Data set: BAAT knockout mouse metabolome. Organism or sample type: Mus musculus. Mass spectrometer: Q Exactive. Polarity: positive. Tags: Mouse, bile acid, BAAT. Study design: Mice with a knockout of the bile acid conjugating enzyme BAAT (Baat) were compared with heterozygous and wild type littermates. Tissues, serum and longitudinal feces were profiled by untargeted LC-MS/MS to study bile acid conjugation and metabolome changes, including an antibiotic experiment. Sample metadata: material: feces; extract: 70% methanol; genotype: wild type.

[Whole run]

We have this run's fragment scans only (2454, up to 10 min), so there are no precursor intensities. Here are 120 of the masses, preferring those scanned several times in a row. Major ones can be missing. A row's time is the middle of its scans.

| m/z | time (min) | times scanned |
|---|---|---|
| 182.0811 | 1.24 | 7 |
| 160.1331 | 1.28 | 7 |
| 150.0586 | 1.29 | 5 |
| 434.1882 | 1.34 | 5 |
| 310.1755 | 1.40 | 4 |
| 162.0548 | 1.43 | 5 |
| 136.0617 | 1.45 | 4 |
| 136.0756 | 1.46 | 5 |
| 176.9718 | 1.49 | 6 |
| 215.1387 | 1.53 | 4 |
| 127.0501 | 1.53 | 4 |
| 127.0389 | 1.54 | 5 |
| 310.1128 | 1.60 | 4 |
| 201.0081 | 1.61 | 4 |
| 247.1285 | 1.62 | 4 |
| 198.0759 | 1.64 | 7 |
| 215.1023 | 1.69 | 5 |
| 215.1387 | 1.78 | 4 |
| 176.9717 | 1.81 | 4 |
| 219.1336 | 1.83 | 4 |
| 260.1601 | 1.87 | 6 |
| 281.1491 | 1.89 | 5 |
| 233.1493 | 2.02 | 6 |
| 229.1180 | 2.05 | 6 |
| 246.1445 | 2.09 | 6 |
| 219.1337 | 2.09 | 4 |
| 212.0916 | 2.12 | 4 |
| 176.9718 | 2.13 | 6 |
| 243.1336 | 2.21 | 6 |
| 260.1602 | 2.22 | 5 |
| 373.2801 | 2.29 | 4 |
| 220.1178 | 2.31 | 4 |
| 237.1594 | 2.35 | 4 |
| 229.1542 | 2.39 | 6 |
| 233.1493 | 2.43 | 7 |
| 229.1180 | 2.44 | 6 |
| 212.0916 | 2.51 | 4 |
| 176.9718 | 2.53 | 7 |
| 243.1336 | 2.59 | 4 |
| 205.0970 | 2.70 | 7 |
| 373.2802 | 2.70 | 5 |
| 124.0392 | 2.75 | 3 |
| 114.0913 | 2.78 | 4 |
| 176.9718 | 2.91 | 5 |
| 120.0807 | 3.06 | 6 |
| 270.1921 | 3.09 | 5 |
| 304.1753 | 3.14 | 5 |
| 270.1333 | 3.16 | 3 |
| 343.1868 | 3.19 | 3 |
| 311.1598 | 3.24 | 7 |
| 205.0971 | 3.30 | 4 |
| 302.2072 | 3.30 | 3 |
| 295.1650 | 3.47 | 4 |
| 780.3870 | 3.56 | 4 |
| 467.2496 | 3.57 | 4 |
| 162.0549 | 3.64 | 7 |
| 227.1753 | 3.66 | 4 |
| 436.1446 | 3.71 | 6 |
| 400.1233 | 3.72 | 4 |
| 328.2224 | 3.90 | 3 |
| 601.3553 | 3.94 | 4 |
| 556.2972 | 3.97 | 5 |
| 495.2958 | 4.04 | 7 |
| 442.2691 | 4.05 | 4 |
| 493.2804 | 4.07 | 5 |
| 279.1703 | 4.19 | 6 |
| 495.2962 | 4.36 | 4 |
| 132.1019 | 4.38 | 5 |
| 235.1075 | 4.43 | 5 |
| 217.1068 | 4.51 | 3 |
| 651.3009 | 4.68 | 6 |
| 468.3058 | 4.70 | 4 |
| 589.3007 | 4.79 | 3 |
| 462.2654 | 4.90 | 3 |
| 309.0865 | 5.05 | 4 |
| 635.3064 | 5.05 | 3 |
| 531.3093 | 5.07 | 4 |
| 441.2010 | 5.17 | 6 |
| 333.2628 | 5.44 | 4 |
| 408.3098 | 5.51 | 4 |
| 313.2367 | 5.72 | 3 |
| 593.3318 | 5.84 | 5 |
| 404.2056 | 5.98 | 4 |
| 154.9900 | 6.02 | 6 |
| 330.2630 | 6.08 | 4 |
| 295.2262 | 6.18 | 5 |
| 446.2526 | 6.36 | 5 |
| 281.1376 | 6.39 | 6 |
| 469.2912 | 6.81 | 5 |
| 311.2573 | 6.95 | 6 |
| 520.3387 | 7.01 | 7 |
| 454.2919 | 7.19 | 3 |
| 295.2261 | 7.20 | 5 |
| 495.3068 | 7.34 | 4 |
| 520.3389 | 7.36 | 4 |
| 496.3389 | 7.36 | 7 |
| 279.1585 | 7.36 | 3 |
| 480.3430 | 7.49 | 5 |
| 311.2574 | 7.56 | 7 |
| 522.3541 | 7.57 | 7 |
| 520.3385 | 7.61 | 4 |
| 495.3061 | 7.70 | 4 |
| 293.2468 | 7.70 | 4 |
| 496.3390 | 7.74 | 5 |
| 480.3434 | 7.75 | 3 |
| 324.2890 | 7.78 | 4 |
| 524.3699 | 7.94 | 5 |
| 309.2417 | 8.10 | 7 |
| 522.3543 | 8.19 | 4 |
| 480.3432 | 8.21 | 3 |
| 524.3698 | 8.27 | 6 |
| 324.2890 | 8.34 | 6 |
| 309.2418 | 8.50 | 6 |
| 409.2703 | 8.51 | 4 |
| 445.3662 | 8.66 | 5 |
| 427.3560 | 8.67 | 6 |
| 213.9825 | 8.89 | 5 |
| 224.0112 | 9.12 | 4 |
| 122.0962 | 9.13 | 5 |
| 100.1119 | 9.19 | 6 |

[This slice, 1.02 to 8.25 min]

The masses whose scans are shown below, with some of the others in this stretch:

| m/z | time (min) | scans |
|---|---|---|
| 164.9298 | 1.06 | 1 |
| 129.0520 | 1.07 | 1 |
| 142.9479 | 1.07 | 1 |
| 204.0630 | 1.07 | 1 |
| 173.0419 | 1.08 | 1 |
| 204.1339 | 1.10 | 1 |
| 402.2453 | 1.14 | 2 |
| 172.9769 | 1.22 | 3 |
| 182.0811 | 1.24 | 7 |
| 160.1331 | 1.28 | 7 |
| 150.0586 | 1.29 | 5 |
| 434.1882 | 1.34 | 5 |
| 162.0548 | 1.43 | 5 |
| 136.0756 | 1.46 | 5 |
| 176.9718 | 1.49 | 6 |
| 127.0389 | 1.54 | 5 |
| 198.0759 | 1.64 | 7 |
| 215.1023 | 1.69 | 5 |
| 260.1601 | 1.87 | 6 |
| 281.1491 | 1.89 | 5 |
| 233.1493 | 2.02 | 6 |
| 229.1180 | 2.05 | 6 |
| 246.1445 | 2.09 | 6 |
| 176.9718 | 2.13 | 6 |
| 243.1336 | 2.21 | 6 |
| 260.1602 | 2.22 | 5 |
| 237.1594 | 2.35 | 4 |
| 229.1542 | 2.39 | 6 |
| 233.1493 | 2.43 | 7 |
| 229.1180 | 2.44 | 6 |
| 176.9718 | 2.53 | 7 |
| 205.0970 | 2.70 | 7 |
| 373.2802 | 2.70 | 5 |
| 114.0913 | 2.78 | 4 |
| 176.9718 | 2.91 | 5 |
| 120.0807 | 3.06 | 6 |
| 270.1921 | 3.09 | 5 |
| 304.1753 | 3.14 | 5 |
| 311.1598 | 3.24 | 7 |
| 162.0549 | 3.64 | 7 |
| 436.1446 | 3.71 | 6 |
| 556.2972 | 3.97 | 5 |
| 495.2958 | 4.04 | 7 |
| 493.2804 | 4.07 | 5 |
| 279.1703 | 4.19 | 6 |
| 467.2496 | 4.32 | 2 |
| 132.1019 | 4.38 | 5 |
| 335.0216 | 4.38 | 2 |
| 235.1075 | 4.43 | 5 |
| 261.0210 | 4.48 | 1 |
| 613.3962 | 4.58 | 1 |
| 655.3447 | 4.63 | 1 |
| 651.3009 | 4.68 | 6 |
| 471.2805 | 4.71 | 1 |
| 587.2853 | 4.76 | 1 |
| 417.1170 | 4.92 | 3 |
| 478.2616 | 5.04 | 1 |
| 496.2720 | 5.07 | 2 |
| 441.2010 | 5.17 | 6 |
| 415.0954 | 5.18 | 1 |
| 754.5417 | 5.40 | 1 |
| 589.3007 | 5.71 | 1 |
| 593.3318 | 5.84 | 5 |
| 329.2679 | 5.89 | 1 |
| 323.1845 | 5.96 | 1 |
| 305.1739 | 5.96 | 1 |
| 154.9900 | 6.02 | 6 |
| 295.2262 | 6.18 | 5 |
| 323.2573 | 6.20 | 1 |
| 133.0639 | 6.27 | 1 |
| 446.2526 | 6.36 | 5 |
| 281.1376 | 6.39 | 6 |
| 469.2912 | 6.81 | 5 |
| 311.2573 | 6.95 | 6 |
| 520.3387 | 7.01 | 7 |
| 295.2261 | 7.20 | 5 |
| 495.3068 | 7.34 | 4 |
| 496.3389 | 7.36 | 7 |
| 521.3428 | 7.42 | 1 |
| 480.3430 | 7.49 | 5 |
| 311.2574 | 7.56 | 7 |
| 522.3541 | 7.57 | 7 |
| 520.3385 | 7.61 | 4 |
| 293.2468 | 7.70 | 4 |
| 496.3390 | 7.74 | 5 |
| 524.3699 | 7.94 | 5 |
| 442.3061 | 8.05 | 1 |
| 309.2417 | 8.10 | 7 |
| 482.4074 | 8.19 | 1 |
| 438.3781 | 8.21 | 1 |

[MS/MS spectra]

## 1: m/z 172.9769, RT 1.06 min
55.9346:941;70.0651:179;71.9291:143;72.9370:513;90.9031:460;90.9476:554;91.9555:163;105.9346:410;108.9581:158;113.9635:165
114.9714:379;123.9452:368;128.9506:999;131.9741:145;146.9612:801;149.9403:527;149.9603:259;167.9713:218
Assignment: Likely inorganic or metal-containing ion.

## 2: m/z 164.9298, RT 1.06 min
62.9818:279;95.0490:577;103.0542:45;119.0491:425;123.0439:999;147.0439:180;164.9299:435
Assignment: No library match. No formula scored well.

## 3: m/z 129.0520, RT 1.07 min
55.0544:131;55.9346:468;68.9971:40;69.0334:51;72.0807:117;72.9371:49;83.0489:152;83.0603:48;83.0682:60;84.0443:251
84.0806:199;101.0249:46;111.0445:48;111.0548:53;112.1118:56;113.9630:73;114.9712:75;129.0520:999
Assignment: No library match. No formula scored well. Low-mass fragments fit 84.0443 C4H6NO+, 83.0603 C4H7N2+. Commonly read as 84.0443 (glutamate or glutamine fragment), though other structures fit.

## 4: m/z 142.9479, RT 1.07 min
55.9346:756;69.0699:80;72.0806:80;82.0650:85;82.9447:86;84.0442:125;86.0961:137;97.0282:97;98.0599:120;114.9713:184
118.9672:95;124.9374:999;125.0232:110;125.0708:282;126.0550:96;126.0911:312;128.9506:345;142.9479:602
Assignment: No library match. No formula scored well. Losses from the precursor: H2O to 124.9374.

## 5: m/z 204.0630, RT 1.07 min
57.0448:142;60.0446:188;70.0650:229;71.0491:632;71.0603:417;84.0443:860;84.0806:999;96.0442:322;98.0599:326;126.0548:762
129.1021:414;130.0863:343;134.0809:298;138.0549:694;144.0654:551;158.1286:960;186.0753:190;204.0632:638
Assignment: [M+Na]+ of C9H11NO3, probably Tyrosine, NC(Cc1ccc(O)cc1)C(=O)O. Class: Carboxylic acids and derivatives. This ion alone may not settle the call.
Peaks: m/z 60.0446 C2H6NO+ loss of C7H5NaO2 | m/z 70.0650 C4H8N+ loss of C5H3NaO3 | m/z 71.0491 C4H7O+ loss of C5H4NNaO2 | m/z 84.0443 C4H6NO+ loss of C5H5NaO2 | m/z 84.0806 C5H10N+ loss of C4HNaO3 | m/z 96.0442 C5H6NO+ loss of C4H5NaO2 | m/z 98.0599 C5H8NO+ loss of C4H3NaO2 | m/z 126.0548 C6H8NO2+ loss of C3H3NaO | m/z 138.0549 C7H8NO2+ loss of C2H3NaO | m/z 144.0654 C6H10NO3+ loss of C3HNa | m/z 204.0632 precursor

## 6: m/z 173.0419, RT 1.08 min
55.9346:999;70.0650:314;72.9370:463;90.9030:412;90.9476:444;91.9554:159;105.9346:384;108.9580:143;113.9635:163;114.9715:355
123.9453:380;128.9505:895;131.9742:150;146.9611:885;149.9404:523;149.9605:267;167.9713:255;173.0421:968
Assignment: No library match. No formula scored well.

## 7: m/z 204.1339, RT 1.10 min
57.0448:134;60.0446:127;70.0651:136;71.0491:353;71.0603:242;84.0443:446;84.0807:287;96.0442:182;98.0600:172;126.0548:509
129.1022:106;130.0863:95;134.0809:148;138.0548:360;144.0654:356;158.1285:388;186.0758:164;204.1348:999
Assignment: Likely formula C8H17N3O3 ([M+H]+, ion C8H18N3O3+).
Structure candidates for C8H17N3O3 [M+H]+, most likely first: CN=C(NC)NCCCC(O)C(=O)O (in silico) 0.15 | other 0.85
Peaks: m/z 57.0448 C2H5N2+ loss of C6H13NO3 | m/z 60.0446 C2H6NO+ loss of C6H12N2O2 | m/z 70.0651 C4H8N+ loss of C4H10N2O3 | m/z 71.0491 C4H7O+ loss of C4H11N3O2 | m/z 71.0603 C3H7N2+ loss of C5H11NO3 | m/z 84.0443 C4H6NO+ loss of C4H12N2O2 | m/z 84.0807 C5H10N+ loss of C3H8N2O3 | m/z 96.0442 C5H6NO+ | m/z 98.0600 C5H8NO+ loss of C3H10N2O2 | m/z 126.0548 C6H8NO2+ | m/z 129.1022 C6H13N2O+ loss of C2H5NO2 | m/z 130.0863 C6H12NO2+ loss of C2H6N2O | m/z 134.0809 C5H12NO3+ loss of C3H6N2 | m/z 144.0654 C6H10NO3+ loss of C2H8N2 | m/z 158.1285 C7H16N3O+ loss of CH2O2 | m/z 204.1348 precursor

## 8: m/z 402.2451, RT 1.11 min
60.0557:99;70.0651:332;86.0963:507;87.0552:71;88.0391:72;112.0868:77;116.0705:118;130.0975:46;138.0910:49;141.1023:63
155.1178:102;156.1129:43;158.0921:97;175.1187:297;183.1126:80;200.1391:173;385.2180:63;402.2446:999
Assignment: Likely formula C16H31N7O5 ([M+H]+, ion C16H32N7O5+). Class: Polypeptides.
Structure candidates for C16H31N7O5 [M+H]+, most likely first: Asn-Leu-Arg, CC(C)CC(NC(=O)C(N)CC(N)=O)C(=O)NC(CCCN=C(N)N)C(=O)O 0.10 | asparagylisoleucylarginine, CCC(C)C(NC(=O)C(N)CC(N)=O)C(=O)NC(CCCN=C(N)N)C(=O)O 0.07 | other 0.83
Peaks: m/z 70.0651 C4H8N+ | m/z 86.0963 C5H12N+ | m/z 87.0552 C3H7N2O+ | m/z 88.0391 C3H6NO2+ | m/z 112.0868 C5H10N3+ | m/z 116.0705 C5H10NO2+ | m/z 130.0975 C5H12N3O+ | m/z 138.0910 C8H12NO+ | m/z 141.1023 C7H13N2O+ | m/z 155.1178 C8H15N2O+ | m/z 156.1129 C7H14N3O+ | m/z 158.0921 C6H12N3O2+ | m/z 175.1187 C6H15N4O2+ | m/z 183.1126 C9H15N2O2+ | m/z 200.1391 C9H18N3O2+ | m/z 385.2180 C16H29N6O5+ loss of NH3 | m/z 402.2446 precursor

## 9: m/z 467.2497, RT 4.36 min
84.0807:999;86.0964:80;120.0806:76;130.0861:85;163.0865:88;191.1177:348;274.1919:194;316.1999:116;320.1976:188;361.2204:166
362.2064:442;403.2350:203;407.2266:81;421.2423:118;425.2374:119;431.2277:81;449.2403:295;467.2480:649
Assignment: Likely formula C22H34N4O7 ([M+H]+, ion C22H35N4O7+). Class: Carboxylic acids and derivatives.
Peaks: m/z 84.0807 C5H10N+ | m/z 86.0964 C5H12N+ | m/z 120.0806 C8H10N+ | m/z 130.0861 C6H12NO2+ | m/z 163.0865 C9H11N2O+ | m/z 191.1177 C11H15N2O+ | m/z 320.1976 C19H28O4+• | m/z 362.2064 C19H28N3O4+ loss of C3H7NO3 | m/z 421.2423 C21H33N4O5+ loss of CH2O2 | m/z 425.2374 C20H33N4O6+ loss of C2H2O | m/z 431.2277 C22H31N4O5+ loss of 2 H2O | m/z 449.2403 C22H33N4O6+ loss of H2O | m/z 467.2480 precursor

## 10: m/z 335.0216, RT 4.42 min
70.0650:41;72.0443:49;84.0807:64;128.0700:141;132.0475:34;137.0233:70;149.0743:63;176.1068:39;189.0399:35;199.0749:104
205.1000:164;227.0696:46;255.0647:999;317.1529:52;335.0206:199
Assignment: Likely formula C15H10O7S ([M+H]+, ion C15H11O7S+).
Peaks: m/z 137.0233 C7H5O3+ loss of C8H6O4S | m/z 199.0749 C13H11O2+ loss of C2O5S | m/z 227.0696 C14H11O3+ loss of CO4S | m/z 255.0647 C15H11O4+ loss of SO3 | m/z 335.0206 precursor

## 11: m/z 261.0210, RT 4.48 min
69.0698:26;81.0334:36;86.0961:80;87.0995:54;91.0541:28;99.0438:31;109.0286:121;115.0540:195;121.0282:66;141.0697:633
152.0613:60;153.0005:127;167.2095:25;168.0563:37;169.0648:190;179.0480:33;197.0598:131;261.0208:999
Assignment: C13H9O4S+ fits the precursor's mass; [M+H]+ of C13H8O4S. Structure not assigned.
Peaks: m/z 81.0334 C5H5O+ loss of C8H4O3S | m/z 109.0286 C6H5O2+ loss of C7H4O2S | m/z 115.0540 C9H7+ loss of C4H2O4S | m/z 121.0282 C7H5O2+ loss of C6H4O2S | m/z 141.0697 C11H9+ loss of C2O4S | m/z 153.0005 C7H5O2S+ loss of C6H4O2 | m/z 169.0648 C12H9O+ loss of CO3S | m/z 179.0480 C13H7O+ loss of H2O3S | m/z 197.0598 C13H9O2+ loss of O2S | m/z 261.0208 precursor

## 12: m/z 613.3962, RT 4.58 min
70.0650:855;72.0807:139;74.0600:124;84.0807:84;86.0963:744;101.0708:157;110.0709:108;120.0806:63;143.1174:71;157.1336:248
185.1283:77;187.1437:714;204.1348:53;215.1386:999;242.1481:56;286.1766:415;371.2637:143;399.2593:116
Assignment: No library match. No formula scored well. Low-mass fragments fit 157.1336 C8H17N2O+, 143.1174 C7H15N2O+, 120.0806 C8H10N+, 110.0709 C5H8N3+, 101.0708 C4H9N2O+, 86.0963 C5H12N+, 84.0807 C5H10N+, 74.0600 C3H8NO+, 72.0807 C4H10N+, 70.0650 C4H8N+. Commonly read as 86.0963 (leucine or isoleucine immonium), 70.0650 (proline immonium), though other structures fit.

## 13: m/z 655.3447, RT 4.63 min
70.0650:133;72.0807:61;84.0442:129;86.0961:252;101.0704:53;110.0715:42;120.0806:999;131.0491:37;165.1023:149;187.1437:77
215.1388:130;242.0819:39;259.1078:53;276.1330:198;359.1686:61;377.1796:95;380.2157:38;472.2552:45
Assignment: Likely formula C33H46N6O8 ([M+H]+, ion C33H47N6O8+). Class: Carboxylic acids and derivatives.
Peaks: m/z 70.0650 C4H8N+ | m/z 72.0807 C4H10N+ | m/z 84.0442 C4H6NO+ | m/z 86.0961 C5H12N+ | m/z 101.0704 C4H9N2O+ | m/z 110.0715 C5H8N3+ | m/z 120.0806 C8H10N+ | m/z 165.1023 C9H13N2O+ | m/z 187.1437 C9H19N2O2+ | m/z 215.1388 C10H19N2O3+ | m/z 259.1078 C14H15N2O3+ | m/z 276.1330 C14H18N3O3+ | m/z 359.1686 C17H27O8+ | m/z 472.2552 C24H34N5O5+ loss of C9H13NO3

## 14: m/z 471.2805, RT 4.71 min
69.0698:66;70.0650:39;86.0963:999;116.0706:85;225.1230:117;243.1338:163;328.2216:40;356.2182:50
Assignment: Likely formula C22H38N4O7 ([M+H]+, ion C22H39N4O7+).
Peaks: m/z 69.0698 C5H9+ | m/z 86.0963 C5H12N+ | m/z 116.0706 C5H10NO2+ | m/z 225.1230 C11H17N2O3+ | m/z 243.1338 C11H19N2O4+ | m/z 328.2216 C16H30N3O4+ loss of C6H9NO3 | m/z 356.2182 C17H30N3O5+ loss of C5H9NO2

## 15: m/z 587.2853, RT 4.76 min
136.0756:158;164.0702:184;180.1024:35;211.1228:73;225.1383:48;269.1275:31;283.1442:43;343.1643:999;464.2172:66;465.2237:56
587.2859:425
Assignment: Likely formula C33H38N4O6 ([M+H]+, ion C33H39N4O6+). Class: Tetrapyrroles and derivatives.
Structure candidates for C33H38N4O6 [M+H]+, most likely first: C=CC1=C(C)C(Cc2[nH]c(C=C3N=C(CC4NC(=O)C(C)=C4C=C)C(C)=C3CCC(=O)O)c(CCC(=O)O)c2C)NC1=O (in silico) 0.13 | other 0.87
Peaks: m/z 136.0756 C8H10NO+ | m/z 164.0702 C9H10NO2+ | m/z 211.1228 C14H15N2+ | m/z 225.1383 C15H17N2+ | m/z 283.1442 C17H19N2O2+ | m/z 343.1643 C19H23N2O4+ | m/z 464.2172 C26H30N3O5+ loss of C7H9NO | m/z 587.2859 precursor

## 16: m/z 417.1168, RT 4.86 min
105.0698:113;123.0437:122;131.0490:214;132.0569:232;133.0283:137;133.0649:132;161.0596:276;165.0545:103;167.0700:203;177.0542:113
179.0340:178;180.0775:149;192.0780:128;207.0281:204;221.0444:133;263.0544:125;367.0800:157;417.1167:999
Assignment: Ion formula C21H21O9+; adduct and structure open.
Peaks: m/z 105.0698 C8H9+ | m/z 123.0437 C7H7O2+ | m/z 131.0490 C9H7O+ | m/z 132.0569 C9H8O+• | m/z 133.0283 C8H5O2+ | m/z 133.0649 C9H9O+ | m/z 161.0596 C10H9O2+ | m/z 165.0545 C9H9O3+ | m/z 167.0700 C9H11O3+ | m/z 177.0542 C10H9O3+ | m/z 179.0340 C9H7O4+ | m/z 180.0775 C10H12O3+• | m/z 192.0780 C11H12O3+• | m/z 207.0281 C10H7O5+ | m/z 221.0444 C11H9O5+ loss of C10H12O4 | m/z 263.0544 C13H11O6+ loss of C8H10O3 | m/z 367.0800 C20H15O7+ | m/z 417.1167 precursor

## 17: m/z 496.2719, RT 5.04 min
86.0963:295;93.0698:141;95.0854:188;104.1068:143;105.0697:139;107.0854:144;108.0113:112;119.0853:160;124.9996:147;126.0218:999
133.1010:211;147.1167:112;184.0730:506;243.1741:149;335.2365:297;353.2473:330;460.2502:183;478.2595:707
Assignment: C26H41NO6S, [M+H]+: CC(CCC(=O)NCCS(=O)(=O)O)C1CCC2C3C=CC4CC(=O)CCC4(C)C3CC(O)C12C or an isomer (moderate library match).
Peaks: m/z 86.0963 C5H12N+ | m/z 93.0698 C7H9+ | m/z 95.0854 C7H11+ | m/z 105.0697 C8H9+ | m/z 107.0854 C8H11+ | m/z 119.0853 C9H11+ | m/z 126.0218 C2H8NO3S+ | m/z 133.1010 C10H13+ | m/z 147.1167 C11H15+ | m/z 243.1741 C17H23O+ | m/z 335.2365 C24H31O+ | m/z 353.2473 C24H33O2+ | m/z 460.2502 C26H38NO4S+ loss of 2 H2O | m/z 478.2595 C26H40NO5S+ loss of H2O

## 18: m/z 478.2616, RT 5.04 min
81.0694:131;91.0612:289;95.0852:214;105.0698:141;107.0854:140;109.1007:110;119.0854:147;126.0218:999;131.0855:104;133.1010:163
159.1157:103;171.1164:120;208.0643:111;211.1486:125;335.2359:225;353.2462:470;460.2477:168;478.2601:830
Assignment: Comes out with scan 17, and the two masses fit one molecule, C26H41NO6S, as [M+H]+ there and [M+H-H2O]+ here. So this ion is probably C26H40NO5S+.
Peaks: m/z 81.0694 C6H9+ | m/z 95.0852 C7H11+ | m/z 105.0698 C8H9+ | m/z 107.0854 C8H11+ | m/z 109.1007 C8H13+ | m/z 119.0854 C9H11+ | m/z 126.0218 C2H8NO3S+ | m/z 131.0855 C10H11+ | m/z 133.1010 C10H13+ | m/z 159.1157 C12H15+ | m/z 171.1164 C13H15+ | m/z 208.0643 C7H14NO4S+ | m/z 211.1486 C16H19+ | m/z 335.2359 C24H31O+ | m/z 353.2462 C24H33O2+ loss of C2H7NO3S | m/z 478.2601 precursor

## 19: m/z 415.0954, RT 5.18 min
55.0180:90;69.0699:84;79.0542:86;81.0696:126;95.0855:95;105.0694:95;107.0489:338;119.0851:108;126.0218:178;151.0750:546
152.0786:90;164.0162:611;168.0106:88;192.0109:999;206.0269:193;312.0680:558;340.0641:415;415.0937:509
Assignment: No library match. Ranked ion formulas (unconfirmed): C20H19N2O6S+ 0.54. The first would be C20H18N2O6S as [M+H]+. Under C20H19N2O6S+: fragments: 340.0641 C18H14NO4S+, 312.0680 C17H14NO3S+, 206.0269 C10H8NO2S+, 192.0109 C9H6NO2S+, 168.0106 C7H6NO2S+, 164.0162 C8H6NOS+, 151.0750 C9H11O2+, 126.0218 C2H8NO3S+, 119.0851 C9H11+, 107.0489 C7H7O+, 105.0694 C8H9+, 95.0855 C7H11+, 81.0696 C6H9+, 79.0542 C6H7+, 69.0699 C5H9+, 55.0180 C3H3O+. Losses from the precursor: C2H5NO2 to 340.0641.

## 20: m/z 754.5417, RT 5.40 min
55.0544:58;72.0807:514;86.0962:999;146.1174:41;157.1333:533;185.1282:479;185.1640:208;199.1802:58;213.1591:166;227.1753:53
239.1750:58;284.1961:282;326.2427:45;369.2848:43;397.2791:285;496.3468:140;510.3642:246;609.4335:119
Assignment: Likely formula C38H71N7O8 ([M+H]+, ion C38H72N7O8+).
Peaks: m/z 55.0544 C4H7+ | m/z 72.0807 C4H10N+ | m/z 86.0962 C5H12N+ | m/z 146.1174 C7H16NO2+ | m/z 157.1333 C8H17N2O+ | m/z 185.1282 C9H17N2O2+ | m/z 185.1640 C10H21N2O+ | m/z 199.1802 C11H23N2O+ | m/z 213.1591 C11H21N2O2+ | m/z 227.1753 C12H23N2O2+ | m/z 239.1750 C13H23N2O2+ | m/z 284.1961 C14H26N3O3+ | m/z 326.2427 C17H32N3O3+ | m/z 369.2848 C19H37N4O3+ | m/z 496.3468 C25H46N5O5+ | m/z 510.3642 C26H48N5O5+

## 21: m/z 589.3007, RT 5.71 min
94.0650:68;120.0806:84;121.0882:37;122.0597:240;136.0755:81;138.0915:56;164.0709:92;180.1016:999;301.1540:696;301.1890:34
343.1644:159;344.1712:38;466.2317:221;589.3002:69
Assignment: Likely formula C33H40N4O6 ([M+H]+, ion C33H41N4O6+). Class: Tetrapyrroles and derivatives.
Structure candidates for C33H40N4O6 [M+H]+, most likely first: C=CC1=C(C)C(Cc2[nH]c(Cc3[nH]c(CC4NC(=O)C(C)=C4C=C)c(C)c3CCC(=O)O)c(CCC(=O)O)c2C)NC1=O 0.23 | CCC1=C(C)C(=O)NC1=Cc1[nH]c(Cc2[nH]c(C=C3NC(=O)C(C)=C3CC)c(C)c2CCC(=O)O)c(CCC(=O)O)c1C 0.03 | C=CC1=C(C)C(Cc2[nH]c(Cc3[nH]c(CC4NC(=O)C(C=C)=C4C)c(C)c3CCC(=O)O)c(CCC(=O)O)c2C)NC1=O (in silico) 0.03 | other 0.71
Peaks: m/z 94.0650 C6H8N+ | m/z 120.0806 C8H10N+ | m/z 122.0597 C7H8NO+ | m/z 136.0755 C8H10NO+ | m/z 138.0915 C8H12NO+ | m/z 164.0709 C9H10NO2+ | m/z 180.1016 C10H14NO2+ | m/z 301.1540 C17H21N2O3+ | m/z 343.1644 C19H23N2O4+ | m/z 466.2317 C26H32N3O5+ loss of C7H9NO | m/z 589.3002 precursor

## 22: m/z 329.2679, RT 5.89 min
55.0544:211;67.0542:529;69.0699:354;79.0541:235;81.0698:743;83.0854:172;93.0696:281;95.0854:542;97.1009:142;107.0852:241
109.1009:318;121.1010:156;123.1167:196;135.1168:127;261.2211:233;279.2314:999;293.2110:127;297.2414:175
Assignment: Likely formula C19H36O4 ([M+H]+, ion C19H37O4+).
Peaks: m/z 55.0544 C4H7+ | m/z 67.0542 C5H7+ | m/z 69.0699 C5H9+ | m/z 79.0541 C6H7+ | m/z 81.0698 C6H9+ | m/z 83.0854 C6H11+ | m/z 93.0696 C7H9+ | m/z 95.0854 C7H11+ | m/z 97.1009 C7H13+ | m/z 107.0852 C8H11+ | m/z 109.1009 C8H13+ | m/z 121.1010 C9H13+ | m/z 123.1167 C9H15+ | m/z 135.1168 C10H15+ | m/z 261.2211 C18H29O+ | m/z 279.2314 C18H31O2+ | m/z 297.2414 C18H33O3+ loss of CH4O

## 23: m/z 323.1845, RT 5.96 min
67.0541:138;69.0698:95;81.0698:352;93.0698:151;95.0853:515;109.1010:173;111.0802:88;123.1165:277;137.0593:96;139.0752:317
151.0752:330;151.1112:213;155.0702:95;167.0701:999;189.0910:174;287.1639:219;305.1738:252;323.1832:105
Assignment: Ion formula C18H27O5+; adduct and structure open.
Peaks: m/z 67.0541 C5H7+ | m/z 69.0698 C5H9+ | m/z 81.0698 C6H9+ | m/z 93.0698 C7H9+ | m/z 95.0853 C7H11+ | m/z 109.1010 C8H13+ | m/z 111.0802 C7H11O+ | m/z 123.1165 C9H15+ | m/z 137.0593 C8H9O2+ loss of C10H18O3 | m/z 139.0752 C8H11O2+ loss of C10H16O3 | m/z 151.0752 C9H11O2+ loss of C9H16O3 | m/z 151.1112 C10H15O+ loss of C8H12O4 | m/z 155.0702 C8H11O3+ loss of C10H16O2 | m/z 167.0701 C9H11O3+ loss of C9H16O2 | m/z 189.0910 C12H13O2+ loss of C6H14O3 | m/z 287.1639 C18H23O3+ loss of 2 H2O | m/z 305.1738 C18H25O4+ loss of H2O | m/z 323.1832 precursor

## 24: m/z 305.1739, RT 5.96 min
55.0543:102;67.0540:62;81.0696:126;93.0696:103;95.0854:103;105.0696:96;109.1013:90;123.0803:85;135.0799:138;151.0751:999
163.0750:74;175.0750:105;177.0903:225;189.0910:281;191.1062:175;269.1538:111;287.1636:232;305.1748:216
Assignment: Ion formula C18H25O4+; adduct and structure open. Class: Benzopyrans.
Peaks: m/z 55.0543 C4H7+ | m/z 67.0540 C5H7+ | m/z 81.0696 C6H9+ | m/z 93.0696 C7H9+ | m/z 95.0854 C7H11+ | m/z 105.0696 C8H9+ | m/z 109.1013 C8H13+ loss of C10H12O4 | m/z 123.0803 C8H11O+ loss of C10H14O3 | m/z 135.0799 C9H11O+ loss of C9H14O3 | m/z 151.0751 C9H11O2+ loss of C9H14O2 | m/z 163.0750 C10H11O2+ loss of C8H14O2 | m/z 175.0750 C11H11O2+ loss of C7H14O2 | m/z 177.0903 C11H13O2+ loss of C7H12O2 | m/z 189.0910 C12H13O2+ loss of C6H12O2 | m/z 191.1062 C12H15O2+ loss of C6H10O2 | m/z 269.1538 C18H21O2+ loss of 2 H2O | m/z 287.1636 C18H23O3+ loss of H2O | m/z 305.1748 precursor

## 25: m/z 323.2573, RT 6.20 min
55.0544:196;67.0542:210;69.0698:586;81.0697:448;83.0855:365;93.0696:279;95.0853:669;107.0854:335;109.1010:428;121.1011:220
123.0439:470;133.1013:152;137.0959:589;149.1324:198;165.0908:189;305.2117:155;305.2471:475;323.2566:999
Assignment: Level 3: related to FA 18:2, with +C2H2O (+42.0106 Da). That gives C20H34O3 ([M+H]+). The link is tentative.
Peaks: m/z 55.0544 C4H7+ | m/z 67.0542 C5H7+ | m/z 69.0698 C5H9+ | m/z 81.0697 C6H9+ | m/z 83.0855 C6H11+ | m/z 93.0696 C7H9+ | m/z 95.0853 C7H11+ | m/z 107.0854 C8H11+ | m/z 109.1010 C8H13+ | m/z 121.1011 C9H13+ | m/z 133.1013 C10H13+ loss of C10H22O3 | m/z 137.0959 C9H13O+ loss of C11H22O2 | m/z 149.1324 C11H17+ loss of C9H18O3 | m/z 165.0908 C10H13O2+ loss of C10H22O | m/z 323.2566 precursor

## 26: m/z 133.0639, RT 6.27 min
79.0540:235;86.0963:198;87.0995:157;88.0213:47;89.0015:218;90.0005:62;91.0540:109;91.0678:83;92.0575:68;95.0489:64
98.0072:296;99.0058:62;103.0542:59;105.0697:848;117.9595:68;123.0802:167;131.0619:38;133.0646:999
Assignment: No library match. No formula scored well. Losses from the precursor: CO to 105.0697, C2H2O to 91.0540. Low-mass fragments fit 105.0697 C8H9+, 103.0542 C8H7+, 95.0489 C6H7O+, 91.0540 C7H7+, 86.0963 C5H12N+, 79.0540 C6H7+. Commonly read as 86.0963 (leucine or isoleucine immonium), though other structures fit.

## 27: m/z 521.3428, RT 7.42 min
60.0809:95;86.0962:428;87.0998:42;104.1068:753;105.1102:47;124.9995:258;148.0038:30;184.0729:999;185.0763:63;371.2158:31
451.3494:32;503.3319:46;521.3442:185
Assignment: Probably LPC 18:2, C26H51NO7P, as [M]+. The selected precursor is its M+1 isotope peak.

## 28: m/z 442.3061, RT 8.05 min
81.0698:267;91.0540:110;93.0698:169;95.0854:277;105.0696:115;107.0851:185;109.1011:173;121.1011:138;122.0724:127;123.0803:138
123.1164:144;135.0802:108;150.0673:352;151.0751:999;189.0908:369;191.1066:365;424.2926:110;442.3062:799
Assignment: Ion C26H40N3O3+; neutral C26H39N3O3, RDBE 9; structure open.
Peaks: m/z 81.0698 C6H9+ | m/z 91.0540 C7H7+ | m/z 93.0698 C7H9+ | m/z 95.0854 C7H11+ | m/z 105.0696 C8H9+ | m/z 107.0851 C8H11+ | m/z 109.1011 C8H13+ | m/z 121.1011 C9H13+ | m/z 122.0724 C8H10O+• | m/z 123.0803 C8H11O+ | m/z 123.1164 C9H15+ | m/z 135.0802 C9H11O+ | m/z 150.0673 C9H10O2+• | m/z 151.0751 C9H11O2+ | m/z 189.0908 C12H13O2+ | m/z 191.1066 C12H15O2+ | m/z 442.3062 precursor

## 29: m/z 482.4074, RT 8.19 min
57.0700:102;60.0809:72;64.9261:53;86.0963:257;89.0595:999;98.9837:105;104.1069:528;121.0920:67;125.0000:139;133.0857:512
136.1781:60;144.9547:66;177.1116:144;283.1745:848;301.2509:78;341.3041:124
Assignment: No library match. No formula scored well. Low-mass fragments fit 133.0857 C6H13O3+, 104.1069 C5H14NO+, 89.0595 C4H9O2+, 86.0963 C5H12N+, 60.0809 C3H10N+, 57.0700 C4H9+. Commonly read as 133.0857 (polyethylene glycol unit), 104.1069 (choline), 89.0595 (polyethylene glycol unit), though other structures fit.

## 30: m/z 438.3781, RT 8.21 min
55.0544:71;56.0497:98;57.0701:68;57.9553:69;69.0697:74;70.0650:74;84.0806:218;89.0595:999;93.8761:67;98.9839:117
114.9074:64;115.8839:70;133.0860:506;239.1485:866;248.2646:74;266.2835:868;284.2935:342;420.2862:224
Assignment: Ion formula C23H52NO6+; adduct and structure open. Class: Organooxygen compounds.
Peaks: m/z 55.0544 C4H7+ | m/z 57.0701 C4H9+ | m/z 69.0697 C5H9+ | m/z 239.1485 C10H23O6+ loss of C13H29N

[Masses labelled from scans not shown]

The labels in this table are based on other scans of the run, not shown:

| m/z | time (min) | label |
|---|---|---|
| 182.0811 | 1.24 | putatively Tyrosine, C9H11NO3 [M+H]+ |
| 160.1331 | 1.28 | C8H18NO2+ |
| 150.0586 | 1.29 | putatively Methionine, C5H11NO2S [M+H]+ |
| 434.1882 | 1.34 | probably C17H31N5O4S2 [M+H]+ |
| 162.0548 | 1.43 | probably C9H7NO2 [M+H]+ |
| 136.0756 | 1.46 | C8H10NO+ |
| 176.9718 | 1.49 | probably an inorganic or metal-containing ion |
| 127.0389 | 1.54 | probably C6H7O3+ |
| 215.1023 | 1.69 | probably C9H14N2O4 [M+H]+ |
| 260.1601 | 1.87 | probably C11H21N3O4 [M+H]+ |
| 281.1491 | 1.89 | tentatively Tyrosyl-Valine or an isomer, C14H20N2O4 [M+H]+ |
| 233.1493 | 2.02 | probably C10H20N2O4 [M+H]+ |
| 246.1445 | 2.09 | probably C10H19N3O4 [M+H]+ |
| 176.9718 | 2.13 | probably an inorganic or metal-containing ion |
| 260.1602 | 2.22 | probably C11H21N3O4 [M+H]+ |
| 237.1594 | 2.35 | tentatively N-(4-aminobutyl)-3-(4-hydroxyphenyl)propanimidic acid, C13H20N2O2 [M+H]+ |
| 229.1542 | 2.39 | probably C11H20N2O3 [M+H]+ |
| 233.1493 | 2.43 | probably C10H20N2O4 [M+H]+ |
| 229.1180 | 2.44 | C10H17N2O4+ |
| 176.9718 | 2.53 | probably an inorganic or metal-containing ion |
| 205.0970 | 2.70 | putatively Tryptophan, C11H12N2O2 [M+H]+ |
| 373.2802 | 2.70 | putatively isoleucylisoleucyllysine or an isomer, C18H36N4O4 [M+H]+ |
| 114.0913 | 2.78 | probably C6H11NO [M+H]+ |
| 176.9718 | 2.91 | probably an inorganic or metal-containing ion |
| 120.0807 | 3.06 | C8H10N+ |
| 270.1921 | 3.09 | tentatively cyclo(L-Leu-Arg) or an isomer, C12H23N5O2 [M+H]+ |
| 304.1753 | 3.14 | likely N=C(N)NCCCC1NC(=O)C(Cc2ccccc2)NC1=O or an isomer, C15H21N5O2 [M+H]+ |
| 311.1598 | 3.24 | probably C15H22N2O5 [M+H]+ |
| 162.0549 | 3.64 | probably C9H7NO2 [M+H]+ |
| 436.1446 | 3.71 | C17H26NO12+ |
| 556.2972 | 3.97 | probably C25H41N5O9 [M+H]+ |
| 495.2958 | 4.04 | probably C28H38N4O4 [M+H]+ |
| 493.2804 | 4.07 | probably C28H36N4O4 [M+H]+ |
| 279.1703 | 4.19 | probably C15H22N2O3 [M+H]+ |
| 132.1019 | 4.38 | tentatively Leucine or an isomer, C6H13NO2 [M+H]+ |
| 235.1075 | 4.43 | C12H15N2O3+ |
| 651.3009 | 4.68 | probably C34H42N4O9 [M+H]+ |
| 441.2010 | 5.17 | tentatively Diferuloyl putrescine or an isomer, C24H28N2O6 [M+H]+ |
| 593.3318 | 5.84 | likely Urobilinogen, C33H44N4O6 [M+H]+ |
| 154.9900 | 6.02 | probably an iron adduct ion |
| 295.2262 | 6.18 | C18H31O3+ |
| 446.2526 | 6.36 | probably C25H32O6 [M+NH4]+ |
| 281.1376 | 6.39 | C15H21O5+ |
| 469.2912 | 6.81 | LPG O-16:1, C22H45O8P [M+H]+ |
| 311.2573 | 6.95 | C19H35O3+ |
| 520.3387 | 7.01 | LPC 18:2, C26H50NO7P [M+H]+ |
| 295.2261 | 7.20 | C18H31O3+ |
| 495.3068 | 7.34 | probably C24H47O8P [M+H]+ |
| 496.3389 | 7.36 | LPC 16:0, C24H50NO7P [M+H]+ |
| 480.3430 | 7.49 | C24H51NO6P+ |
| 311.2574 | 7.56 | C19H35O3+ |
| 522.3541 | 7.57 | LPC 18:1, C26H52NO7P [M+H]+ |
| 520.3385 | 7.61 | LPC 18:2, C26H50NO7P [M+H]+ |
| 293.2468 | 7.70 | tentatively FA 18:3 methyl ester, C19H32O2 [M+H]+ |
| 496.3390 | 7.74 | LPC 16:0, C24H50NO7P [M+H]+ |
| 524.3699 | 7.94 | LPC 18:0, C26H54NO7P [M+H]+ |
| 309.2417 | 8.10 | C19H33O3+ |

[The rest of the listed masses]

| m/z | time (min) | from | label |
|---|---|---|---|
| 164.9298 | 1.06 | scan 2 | no label |
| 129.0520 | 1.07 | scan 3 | no label |
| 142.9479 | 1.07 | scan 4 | no label |
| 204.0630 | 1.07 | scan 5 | likely Tyrosine, C9H11NO3 [M+Na]+ |
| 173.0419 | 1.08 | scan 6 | no label |
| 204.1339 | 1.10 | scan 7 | probably C8H17N3O3 [M+H]+ |
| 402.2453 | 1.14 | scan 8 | probably C16H31N7O5 [M+H]+ |
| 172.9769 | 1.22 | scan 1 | probably an inorganic or metal-containing ion |
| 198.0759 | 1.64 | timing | probably [M+H-NH3]+ of the molecule that gives 215.1023 (C9H14N2O4) |
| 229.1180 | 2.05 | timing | probably [M+H-NH3]+ of the molecule that gives 246.1445 (C10H19N3O4) |
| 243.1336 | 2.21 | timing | probably [M+H-NH3]+ of the molecule that gives 260.1602 (C11H21N3O4) |
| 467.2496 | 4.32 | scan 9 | probably C22H34N4O7 [M+H]+ |
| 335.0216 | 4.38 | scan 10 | probably C15H10O7S [M+H]+ |
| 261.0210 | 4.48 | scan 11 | probably C13H8O4S [M+H]+ |
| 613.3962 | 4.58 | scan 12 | no label |
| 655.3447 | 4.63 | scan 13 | probably C33H46N6O8 [M+H]+ |
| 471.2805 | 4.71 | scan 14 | probably C22H38N4O7 [M+H]+ |
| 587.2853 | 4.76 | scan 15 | probably C33H38N4O6 [M+H]+ |
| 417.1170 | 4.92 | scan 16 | C21H21O9+ |
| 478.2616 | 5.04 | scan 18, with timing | probably [M+H-H2O]+ of the molecule that gives 496.2720 (C26H41NO6S) |
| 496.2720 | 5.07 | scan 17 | tentatively CC(CCC(=O)NCCS(=O)(=O)O)C1CCC2C3C=CC4CC(=O)CCC4(C)C3CC(O)C12C or an isomer, C26H41NO6S [M+H]+ |
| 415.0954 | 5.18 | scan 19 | no label |
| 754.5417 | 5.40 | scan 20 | probably C38H71N7O8 [M+H]+ |
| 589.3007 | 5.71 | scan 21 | probably C33H40N4O6 [M+H]+ |
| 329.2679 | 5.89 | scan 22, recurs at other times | probably C19H36O4 [M+H]+ (perhaps background, or a peak's tail) |
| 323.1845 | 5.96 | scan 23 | C18H27O5+ |
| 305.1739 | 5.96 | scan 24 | C18H25O4+ |
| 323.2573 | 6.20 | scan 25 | probably C20H34O3 [M+H]+ |
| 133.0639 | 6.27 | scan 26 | no label |
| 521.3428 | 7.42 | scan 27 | perhaps an isotope peak of C26H51NO7P+ |
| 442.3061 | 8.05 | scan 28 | C26H40N3O3+ |
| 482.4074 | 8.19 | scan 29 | no label |
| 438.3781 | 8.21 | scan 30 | C23H52NO6+ |

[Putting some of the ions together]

- At 1.69 min, 2 masses probably come from one molecule, C9H14N2O4: 215.1023 [M+H]+ and 198.0759 [M+H-NH3]+.
- At 2.09 min, 2 masses probably come from one molecule, C10H19N3O4: 246.1445 [M+H]+ and 229.1180 [M+H-NH3]+.
- At 2.22 min, 2 masses probably come from one molecule, C11H21N3O4: 260.1602 [M+H]+ and 243.1336 [M+H-NH3]+.
- At 5.07 min, 2 masses probably come from one molecule, tentatively CC(CCC(=O)NCCS(=O)(=O)O)C1CCC2C3C=CC4CC(=O)CCC4(C)C3CC(O)C12C or an isomer (C26H41NO6S): 496.2720 [M+H]+ and 478.2616 [M+H-H2O]+.